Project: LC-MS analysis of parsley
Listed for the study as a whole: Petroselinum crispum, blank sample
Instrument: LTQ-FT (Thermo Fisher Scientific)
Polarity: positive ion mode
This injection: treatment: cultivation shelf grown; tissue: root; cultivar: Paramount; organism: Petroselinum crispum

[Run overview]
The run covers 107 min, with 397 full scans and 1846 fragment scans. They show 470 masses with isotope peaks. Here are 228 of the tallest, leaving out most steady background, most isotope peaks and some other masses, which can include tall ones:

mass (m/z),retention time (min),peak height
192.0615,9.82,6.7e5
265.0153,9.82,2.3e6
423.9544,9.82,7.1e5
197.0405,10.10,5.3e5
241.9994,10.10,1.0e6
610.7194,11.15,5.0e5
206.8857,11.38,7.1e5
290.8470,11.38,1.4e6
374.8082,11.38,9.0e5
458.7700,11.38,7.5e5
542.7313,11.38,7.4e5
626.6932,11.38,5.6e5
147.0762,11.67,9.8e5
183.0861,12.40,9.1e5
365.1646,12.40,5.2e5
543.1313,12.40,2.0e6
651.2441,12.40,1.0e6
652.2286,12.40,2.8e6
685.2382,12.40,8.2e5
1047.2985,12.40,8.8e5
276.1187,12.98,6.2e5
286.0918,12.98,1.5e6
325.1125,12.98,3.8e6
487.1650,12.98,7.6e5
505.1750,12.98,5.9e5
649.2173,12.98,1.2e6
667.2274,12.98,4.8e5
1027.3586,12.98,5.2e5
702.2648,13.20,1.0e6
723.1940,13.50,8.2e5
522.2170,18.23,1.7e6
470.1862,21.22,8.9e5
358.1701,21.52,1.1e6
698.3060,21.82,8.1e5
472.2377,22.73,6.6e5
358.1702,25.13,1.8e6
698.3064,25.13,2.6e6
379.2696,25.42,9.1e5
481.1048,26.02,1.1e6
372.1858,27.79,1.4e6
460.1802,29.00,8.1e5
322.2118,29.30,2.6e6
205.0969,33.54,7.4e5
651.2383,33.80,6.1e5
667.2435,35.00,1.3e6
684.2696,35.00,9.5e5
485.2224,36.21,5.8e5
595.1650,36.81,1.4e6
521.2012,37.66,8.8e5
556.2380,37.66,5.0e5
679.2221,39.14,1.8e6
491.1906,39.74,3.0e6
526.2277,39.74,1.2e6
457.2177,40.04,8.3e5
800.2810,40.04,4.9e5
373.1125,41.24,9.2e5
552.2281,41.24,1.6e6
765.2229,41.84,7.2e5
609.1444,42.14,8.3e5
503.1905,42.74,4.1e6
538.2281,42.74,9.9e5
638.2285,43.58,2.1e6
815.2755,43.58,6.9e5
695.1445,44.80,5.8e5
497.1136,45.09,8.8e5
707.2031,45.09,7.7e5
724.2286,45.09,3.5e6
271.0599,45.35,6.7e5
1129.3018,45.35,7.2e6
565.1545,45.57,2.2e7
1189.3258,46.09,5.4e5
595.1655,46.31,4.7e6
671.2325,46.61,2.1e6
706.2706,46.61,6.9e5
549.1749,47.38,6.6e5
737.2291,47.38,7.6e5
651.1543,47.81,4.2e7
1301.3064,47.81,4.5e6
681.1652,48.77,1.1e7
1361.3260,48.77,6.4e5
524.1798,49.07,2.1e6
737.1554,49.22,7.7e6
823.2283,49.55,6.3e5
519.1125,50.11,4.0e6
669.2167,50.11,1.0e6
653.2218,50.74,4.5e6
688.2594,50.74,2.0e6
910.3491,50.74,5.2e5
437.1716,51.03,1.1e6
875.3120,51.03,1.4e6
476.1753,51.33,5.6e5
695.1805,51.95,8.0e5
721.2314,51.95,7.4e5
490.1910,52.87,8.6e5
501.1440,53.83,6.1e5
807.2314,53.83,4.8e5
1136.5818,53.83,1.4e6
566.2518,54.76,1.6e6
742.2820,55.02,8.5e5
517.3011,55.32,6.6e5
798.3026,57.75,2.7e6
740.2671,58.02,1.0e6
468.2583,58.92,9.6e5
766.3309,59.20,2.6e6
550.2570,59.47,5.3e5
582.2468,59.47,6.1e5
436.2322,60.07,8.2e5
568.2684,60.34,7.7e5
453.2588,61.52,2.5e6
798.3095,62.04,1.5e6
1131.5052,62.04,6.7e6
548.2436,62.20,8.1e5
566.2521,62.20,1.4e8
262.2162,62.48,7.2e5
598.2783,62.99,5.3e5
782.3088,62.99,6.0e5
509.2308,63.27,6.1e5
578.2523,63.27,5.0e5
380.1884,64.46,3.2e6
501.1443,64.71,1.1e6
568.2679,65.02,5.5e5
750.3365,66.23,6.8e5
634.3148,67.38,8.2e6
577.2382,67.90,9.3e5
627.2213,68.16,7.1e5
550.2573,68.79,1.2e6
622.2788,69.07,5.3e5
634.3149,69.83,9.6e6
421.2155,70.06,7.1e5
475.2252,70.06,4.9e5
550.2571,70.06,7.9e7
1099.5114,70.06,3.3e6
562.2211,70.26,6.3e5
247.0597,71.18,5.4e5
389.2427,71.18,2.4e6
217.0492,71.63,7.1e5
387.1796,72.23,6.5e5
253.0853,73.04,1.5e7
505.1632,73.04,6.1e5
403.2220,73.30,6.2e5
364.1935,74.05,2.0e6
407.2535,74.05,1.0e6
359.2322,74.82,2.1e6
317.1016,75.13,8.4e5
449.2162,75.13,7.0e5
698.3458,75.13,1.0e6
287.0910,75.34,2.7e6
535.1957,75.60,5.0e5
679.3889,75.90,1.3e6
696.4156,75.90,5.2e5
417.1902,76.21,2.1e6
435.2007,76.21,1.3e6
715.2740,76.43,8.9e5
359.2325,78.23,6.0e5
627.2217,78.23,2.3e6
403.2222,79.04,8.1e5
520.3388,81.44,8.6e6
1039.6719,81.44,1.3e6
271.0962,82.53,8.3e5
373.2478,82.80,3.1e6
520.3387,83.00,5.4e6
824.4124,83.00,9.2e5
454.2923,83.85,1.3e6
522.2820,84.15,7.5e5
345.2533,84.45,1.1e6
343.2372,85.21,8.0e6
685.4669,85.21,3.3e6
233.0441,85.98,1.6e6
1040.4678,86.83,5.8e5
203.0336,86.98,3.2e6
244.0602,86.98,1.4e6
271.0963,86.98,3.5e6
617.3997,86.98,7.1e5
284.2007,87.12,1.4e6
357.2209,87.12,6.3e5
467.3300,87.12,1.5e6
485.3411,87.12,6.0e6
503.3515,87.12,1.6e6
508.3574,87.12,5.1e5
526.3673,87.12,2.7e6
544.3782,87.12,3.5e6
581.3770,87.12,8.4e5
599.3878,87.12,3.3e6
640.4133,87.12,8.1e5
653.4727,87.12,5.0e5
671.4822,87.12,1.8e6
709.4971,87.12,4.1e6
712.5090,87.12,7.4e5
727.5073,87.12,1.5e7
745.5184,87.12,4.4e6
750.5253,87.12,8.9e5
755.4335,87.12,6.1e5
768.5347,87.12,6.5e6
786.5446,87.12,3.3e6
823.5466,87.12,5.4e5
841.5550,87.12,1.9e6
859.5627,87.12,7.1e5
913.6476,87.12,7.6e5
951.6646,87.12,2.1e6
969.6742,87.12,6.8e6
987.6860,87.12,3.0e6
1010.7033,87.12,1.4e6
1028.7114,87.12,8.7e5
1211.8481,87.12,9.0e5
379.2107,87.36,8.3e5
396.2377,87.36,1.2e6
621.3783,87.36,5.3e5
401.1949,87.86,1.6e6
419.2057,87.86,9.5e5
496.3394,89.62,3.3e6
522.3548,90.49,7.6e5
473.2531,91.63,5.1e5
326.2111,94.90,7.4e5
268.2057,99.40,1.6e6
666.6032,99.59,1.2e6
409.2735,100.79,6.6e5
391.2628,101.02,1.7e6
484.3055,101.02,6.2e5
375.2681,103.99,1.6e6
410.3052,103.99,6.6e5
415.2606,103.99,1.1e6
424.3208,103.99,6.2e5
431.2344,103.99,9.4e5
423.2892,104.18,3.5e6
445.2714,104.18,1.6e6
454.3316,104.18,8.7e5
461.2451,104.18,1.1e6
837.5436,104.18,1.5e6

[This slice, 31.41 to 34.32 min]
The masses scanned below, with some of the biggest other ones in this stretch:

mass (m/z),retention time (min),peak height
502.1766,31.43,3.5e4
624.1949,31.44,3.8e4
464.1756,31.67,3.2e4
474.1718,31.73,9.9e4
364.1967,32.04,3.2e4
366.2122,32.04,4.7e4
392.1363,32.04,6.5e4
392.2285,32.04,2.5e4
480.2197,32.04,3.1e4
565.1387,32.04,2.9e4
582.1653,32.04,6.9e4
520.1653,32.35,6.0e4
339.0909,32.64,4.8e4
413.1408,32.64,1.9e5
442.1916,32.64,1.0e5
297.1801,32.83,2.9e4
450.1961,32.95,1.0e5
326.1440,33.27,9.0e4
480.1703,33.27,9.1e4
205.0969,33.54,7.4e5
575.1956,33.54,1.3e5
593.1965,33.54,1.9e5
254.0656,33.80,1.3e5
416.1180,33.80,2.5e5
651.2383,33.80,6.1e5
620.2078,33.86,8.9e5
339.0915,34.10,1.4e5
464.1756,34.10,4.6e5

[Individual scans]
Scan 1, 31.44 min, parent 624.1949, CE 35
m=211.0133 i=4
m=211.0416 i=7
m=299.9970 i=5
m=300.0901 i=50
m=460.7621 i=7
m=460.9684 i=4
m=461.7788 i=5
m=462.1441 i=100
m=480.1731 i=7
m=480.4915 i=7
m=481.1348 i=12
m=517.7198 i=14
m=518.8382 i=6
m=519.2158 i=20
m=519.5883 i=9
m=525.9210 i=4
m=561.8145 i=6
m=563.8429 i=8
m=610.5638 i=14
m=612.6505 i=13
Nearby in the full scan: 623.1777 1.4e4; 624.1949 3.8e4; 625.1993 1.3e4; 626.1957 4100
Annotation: Precursor loses C6H10O5 to 462.1441, C12H20O10 to 300.0901.

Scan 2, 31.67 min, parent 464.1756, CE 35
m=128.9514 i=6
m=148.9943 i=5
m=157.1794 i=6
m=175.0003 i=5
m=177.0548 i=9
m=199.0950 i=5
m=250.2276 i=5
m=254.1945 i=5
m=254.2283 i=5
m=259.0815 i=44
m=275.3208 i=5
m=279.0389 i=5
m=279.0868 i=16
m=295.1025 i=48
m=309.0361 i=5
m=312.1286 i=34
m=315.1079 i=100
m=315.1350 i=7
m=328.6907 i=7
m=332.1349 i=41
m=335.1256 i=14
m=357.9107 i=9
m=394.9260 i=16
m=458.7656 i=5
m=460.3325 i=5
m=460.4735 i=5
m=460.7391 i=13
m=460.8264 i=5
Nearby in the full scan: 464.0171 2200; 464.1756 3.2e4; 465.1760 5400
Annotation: Ion formula probably C19H30NO12+.
Peaks: 332.1349: C14H22NO8+; 315.1079: C14H19O8+; 312.1286: C11H22NO9+; 295.1025: C11H19O9+; 259.0815: C11H15O7+; 177.0548: C10H9O3+

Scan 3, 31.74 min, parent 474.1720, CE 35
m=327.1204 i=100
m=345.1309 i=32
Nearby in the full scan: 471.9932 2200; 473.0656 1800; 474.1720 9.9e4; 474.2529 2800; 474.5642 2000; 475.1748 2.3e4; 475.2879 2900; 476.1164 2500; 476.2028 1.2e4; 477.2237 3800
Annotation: Tentatively Folinic acid, Nc1nc(=O)c2c([nH]1)NCC(CNc1ccc(C(=O)NC(CCC(=O)O)C(=O)O)cc1)N2C=O (C20H23N7O7, [M+H]+).
Structure candidates for C20H23N7O7 [M+H]+, most likely first: 53% Folinic acid, Nc1nc(=O)c2c([nH]1)NCC(CNc1ccc(C(=O)NC(CCC(=O)O)C(=O)O)cc1)N2C=O; 4% 10-Formyltetrahydrofolate, Nc1nc2c(c(=O)[nH]1)NC(CN(C=O)c1ccc(C(=O)NC(CCC(=O)O)C(=O)O)cc1)CN2; 43% none of these
Peaks: 345.1309: C15H17N6O4+; 327.1204: C15H15N6O3+

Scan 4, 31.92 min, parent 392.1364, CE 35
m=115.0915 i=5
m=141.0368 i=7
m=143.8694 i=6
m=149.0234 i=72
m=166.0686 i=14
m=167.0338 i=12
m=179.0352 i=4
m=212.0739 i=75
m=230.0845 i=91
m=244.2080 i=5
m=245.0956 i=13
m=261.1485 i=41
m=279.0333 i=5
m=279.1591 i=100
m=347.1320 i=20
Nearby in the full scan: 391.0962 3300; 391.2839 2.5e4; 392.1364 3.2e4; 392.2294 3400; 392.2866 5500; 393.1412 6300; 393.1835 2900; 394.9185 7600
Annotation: Precursor loses C6H10O5 to 230.0845, C6H12O6 to 212.0739.

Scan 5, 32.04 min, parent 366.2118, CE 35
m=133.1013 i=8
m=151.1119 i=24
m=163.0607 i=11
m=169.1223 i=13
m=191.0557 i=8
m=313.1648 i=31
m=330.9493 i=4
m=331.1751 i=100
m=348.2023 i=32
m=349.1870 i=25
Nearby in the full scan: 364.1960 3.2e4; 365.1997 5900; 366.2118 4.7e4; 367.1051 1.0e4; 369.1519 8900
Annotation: Composition C16H32NO8+; not identified further.
Peaks: 349.1870: C16H29O8+ loss of NH3; 348.2023: C16H30NO7+ loss of H2O; 331.1751: C16H27O7+ loss of H2O + NH3; 313.1648: C16H25O6+ loss of 2 H2O + NH3; 191.0557: C7H11O6+; 169.1223: C10H17O2+; 163.0607: C6H11O5+; 151.1119: C10H15O+; 133.1013: C10H13+

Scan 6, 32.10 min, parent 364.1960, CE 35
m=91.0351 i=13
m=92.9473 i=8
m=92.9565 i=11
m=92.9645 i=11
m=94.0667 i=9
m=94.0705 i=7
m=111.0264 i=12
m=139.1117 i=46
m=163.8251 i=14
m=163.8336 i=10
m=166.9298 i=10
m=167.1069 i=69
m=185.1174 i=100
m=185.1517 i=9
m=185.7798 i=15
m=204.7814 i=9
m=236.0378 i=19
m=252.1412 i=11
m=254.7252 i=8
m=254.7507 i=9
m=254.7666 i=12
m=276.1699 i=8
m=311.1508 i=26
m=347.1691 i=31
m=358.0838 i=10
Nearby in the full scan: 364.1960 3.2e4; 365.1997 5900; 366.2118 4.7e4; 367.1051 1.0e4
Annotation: Ion formula probably C16H30NO8+.
Peaks: 347.1691: C16H27O8+ loss of NH3; 185.1174: C10H17O3+; 167.1069: C10H15O2+; 139.1117: C9H15O+

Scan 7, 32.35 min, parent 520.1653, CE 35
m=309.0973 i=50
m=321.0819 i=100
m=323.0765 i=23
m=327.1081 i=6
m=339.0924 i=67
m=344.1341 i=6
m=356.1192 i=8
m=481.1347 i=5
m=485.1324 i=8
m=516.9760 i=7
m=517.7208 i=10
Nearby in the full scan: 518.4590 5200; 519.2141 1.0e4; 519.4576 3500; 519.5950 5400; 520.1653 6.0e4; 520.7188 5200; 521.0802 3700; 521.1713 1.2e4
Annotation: C21H30NO14+; most likely C21H26O14 as [M+NH4]+. No structure assigned.
Peaks: 356.1192: C12H22NO11+; 344.1341: C15H22NO8+; 339.0924: C12H19O11+; 327.1081: C15H19O8+; 323.0765: C15H15O8+; 321.0819: C12H17O10+; 309.0973: C15H17O7+

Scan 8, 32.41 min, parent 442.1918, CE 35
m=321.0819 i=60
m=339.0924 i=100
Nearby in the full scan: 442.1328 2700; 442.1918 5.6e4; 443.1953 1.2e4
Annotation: C17H32NO12+; most likely C17H28O12 as [M+NH4]+. No structure assigned.
Peaks: 339.0924: C12H19O11+

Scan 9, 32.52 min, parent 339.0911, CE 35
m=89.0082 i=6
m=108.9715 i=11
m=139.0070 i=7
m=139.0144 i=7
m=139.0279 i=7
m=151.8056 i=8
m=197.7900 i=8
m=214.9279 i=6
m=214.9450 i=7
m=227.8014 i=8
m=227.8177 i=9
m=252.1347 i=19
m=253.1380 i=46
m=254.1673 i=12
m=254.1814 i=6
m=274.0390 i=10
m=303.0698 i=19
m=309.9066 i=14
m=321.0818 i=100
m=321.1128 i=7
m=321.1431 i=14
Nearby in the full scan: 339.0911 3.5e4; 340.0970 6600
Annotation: Precursor loses H2O to 321.0818, 2 H2O to 303.0698.

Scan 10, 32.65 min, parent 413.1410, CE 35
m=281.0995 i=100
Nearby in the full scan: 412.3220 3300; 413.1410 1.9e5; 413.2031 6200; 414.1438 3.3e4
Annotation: Tentatively N6-Threonylcarbamoyladenosine, CC(O)C(NC(=O)Nc1ncnc2c1ncn2C1OC(CO)C(O)C1O)C(=O)O or a related isomer (C15H20N6O8, [M+H]+).
Structure candidates for C15H20N6O8 [M+H]+, most likely first: 32% N6-Threonylcarbamoyladenosine, CC(O)C(NC(=O)Nc1ncnc2c1ncn2C1OC(CO)C(O)C1O)C(=O)O; 68% none of these
Peaks: 281.0995: C10H13N6O4+

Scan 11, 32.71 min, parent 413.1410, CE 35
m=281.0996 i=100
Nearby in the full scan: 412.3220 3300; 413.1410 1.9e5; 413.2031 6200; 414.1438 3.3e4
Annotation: Tentatively N6-Threonylcarbamoyladenosine, CC(O)C(NC(=O)Nc1ncnc2c1ncn2C1OC(CO)C(O)C1O)C(=O)O or a related isomer (C15H20N6O8, [M+H]+).
Structure candidates for C15H20N6O8 [M+H]+, most likely first: 32% N6-Threonylcarbamoyladenosine, CC(O)C(NC(=O)Nc1ncnc2c1ncn2C1OC(CO)C(O)C1O)C(=O)O; 68% none of these
Peaks: 281.0996: C10H13N6O4+

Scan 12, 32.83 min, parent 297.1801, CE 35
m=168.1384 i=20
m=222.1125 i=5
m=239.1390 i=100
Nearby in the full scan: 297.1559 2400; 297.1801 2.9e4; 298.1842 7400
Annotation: Ion formula probably C15H25N2O4+.
Peaks: 239.1390: C12H19N2O3+ loss of C3H6O; 222.1125: C12H16NO3+ loss of C3H9NO; 168.1384: C10H18NO+

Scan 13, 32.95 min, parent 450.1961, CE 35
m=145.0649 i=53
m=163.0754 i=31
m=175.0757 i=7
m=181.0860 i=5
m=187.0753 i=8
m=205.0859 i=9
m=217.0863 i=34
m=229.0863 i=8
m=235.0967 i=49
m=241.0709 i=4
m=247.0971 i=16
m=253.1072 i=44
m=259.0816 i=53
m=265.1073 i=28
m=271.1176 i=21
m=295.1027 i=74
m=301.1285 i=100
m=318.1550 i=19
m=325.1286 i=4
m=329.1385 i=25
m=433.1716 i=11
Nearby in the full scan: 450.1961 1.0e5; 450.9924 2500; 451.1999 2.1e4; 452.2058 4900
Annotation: C19H32NO11+; most likely C19H28O11 as [M+NH4]+. No structure assigned.
Peaks: 433.1716: C19H29O11+ loss of NH3; 325.1286: C16H21O7+; 318.1550: C14H24NO7+; 301.1285: C14H21O7+; 295.1027: C11H19O9+; 271.1176: C13H19O6+; 259.0816: C11H15O7+; 253.1072: C13H17O5+; 247.0971: C14H15O4+; 241.0709: C11H13O6+; 235.0967: C13H15O4+; 229.0863: C14H13O3+; 217.0863: C13H13O3+; 205.0859: C12H13O3+; 187.0753: C12H11O2+; 181.0860: C10H13O3+; 175.0757: C11H11O2+; 163.0754: C10H11O2+; 145.0649: C10H9O+

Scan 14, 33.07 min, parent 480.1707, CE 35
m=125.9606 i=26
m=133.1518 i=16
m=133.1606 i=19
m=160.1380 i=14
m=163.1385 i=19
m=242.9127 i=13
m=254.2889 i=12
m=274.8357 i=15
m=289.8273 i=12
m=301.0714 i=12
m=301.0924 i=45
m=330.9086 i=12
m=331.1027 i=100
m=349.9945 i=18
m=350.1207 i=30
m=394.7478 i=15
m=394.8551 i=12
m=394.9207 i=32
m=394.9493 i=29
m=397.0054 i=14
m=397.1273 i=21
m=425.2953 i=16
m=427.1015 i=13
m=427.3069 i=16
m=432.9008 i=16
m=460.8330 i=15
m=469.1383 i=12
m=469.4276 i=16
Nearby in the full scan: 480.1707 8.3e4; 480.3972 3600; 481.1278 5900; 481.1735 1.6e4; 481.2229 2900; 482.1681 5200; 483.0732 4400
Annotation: Ion formula probably C19H30NO13+. Some main peaks are unassigned, so the spectrum may be mixed.

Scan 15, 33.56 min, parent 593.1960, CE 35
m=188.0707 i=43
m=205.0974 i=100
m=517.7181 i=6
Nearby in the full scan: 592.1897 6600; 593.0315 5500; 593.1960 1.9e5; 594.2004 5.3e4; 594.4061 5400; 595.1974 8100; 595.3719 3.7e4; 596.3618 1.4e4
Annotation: Candidate ion formulas, none certain: C23H37N4O10S2+, score 0.18.

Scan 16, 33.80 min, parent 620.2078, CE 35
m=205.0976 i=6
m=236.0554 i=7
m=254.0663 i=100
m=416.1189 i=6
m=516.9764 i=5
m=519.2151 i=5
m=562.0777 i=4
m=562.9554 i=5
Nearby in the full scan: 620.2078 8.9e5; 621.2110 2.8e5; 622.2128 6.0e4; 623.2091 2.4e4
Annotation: Candidate ion formulas, none certain: C28H34N3O13+, score 0.16.

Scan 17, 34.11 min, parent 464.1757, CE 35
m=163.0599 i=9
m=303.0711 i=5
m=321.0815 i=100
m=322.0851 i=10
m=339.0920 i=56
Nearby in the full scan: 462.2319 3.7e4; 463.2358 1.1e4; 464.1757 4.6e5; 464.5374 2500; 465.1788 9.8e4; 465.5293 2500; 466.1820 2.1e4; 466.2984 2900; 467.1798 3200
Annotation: C19H30NO12+; most likely C19H26O12 as [M+NH4]+. No structure assigned. Class: Organooxygen compounds.
Peaks: 339.0920: C12H19O11+; 321.0815: C12H17O10+; 303.0711: C12H15O9+; 163.0599: C6H11O5+

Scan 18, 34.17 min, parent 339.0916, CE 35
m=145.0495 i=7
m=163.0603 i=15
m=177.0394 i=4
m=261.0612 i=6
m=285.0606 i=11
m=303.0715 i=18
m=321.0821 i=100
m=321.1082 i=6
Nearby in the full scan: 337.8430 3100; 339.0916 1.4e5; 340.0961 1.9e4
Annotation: Precursor ion composition C12H19O11+; no structure assigned.
Peaks: 321.0821: C12H17O10+ loss of H2O; 303.0715: C12H15O9+ loss of 2 H2O; 285.0606: C12H13O8+ loss of 3 H2O; 261.0612: C10H13O8+ loss of C2H6O3; 177.0394: C6H9O6+; 163.0603: C6H11O5+; 145.0495: C6H9O4+

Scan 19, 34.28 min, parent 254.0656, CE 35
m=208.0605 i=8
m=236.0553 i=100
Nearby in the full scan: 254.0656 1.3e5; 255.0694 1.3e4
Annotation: Composition C11H12NO6+; not identified further.
Peaks: 236.0553: C11H10NO5+ loss of H2O; 208.0605: C10H10NO4+ loss of CH2O2

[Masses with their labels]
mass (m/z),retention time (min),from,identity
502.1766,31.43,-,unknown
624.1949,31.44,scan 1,unknown
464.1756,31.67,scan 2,tentatively C19H30NO12+
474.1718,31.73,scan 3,"tentatively Folinic acid, C20H23N7O7 [M+H]+"
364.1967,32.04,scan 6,tentatively C16H30NO8+
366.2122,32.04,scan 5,C16H32NO8+
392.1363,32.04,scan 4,unknown
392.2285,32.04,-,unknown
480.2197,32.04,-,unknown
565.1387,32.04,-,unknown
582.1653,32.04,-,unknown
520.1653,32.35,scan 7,probably C21H26O14 [M+NH4]+
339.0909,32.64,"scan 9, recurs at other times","unknown (perhaps background, or a peak's tail)"
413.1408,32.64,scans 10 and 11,"tentatively N6-Threonylcarbamoyladenosine or an isomer, C15H20N6O8 [M+H]+"
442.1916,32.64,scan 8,probably C17H28O12 [M+NH4]+
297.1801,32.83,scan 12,tentatively C15H25N2O4+
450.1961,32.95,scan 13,probably C19H28O11 [M+NH4]+
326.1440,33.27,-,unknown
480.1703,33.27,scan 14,tentatively C19H30NO13+ (the spectrum may be mixed)
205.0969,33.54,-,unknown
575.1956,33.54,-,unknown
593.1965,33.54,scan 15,unknown
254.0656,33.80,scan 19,C11H12NO6+
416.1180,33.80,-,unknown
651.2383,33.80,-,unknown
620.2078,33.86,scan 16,unknown
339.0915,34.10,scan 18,C12H19O11+
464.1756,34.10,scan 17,probably C19H26O12 [M+NH4]+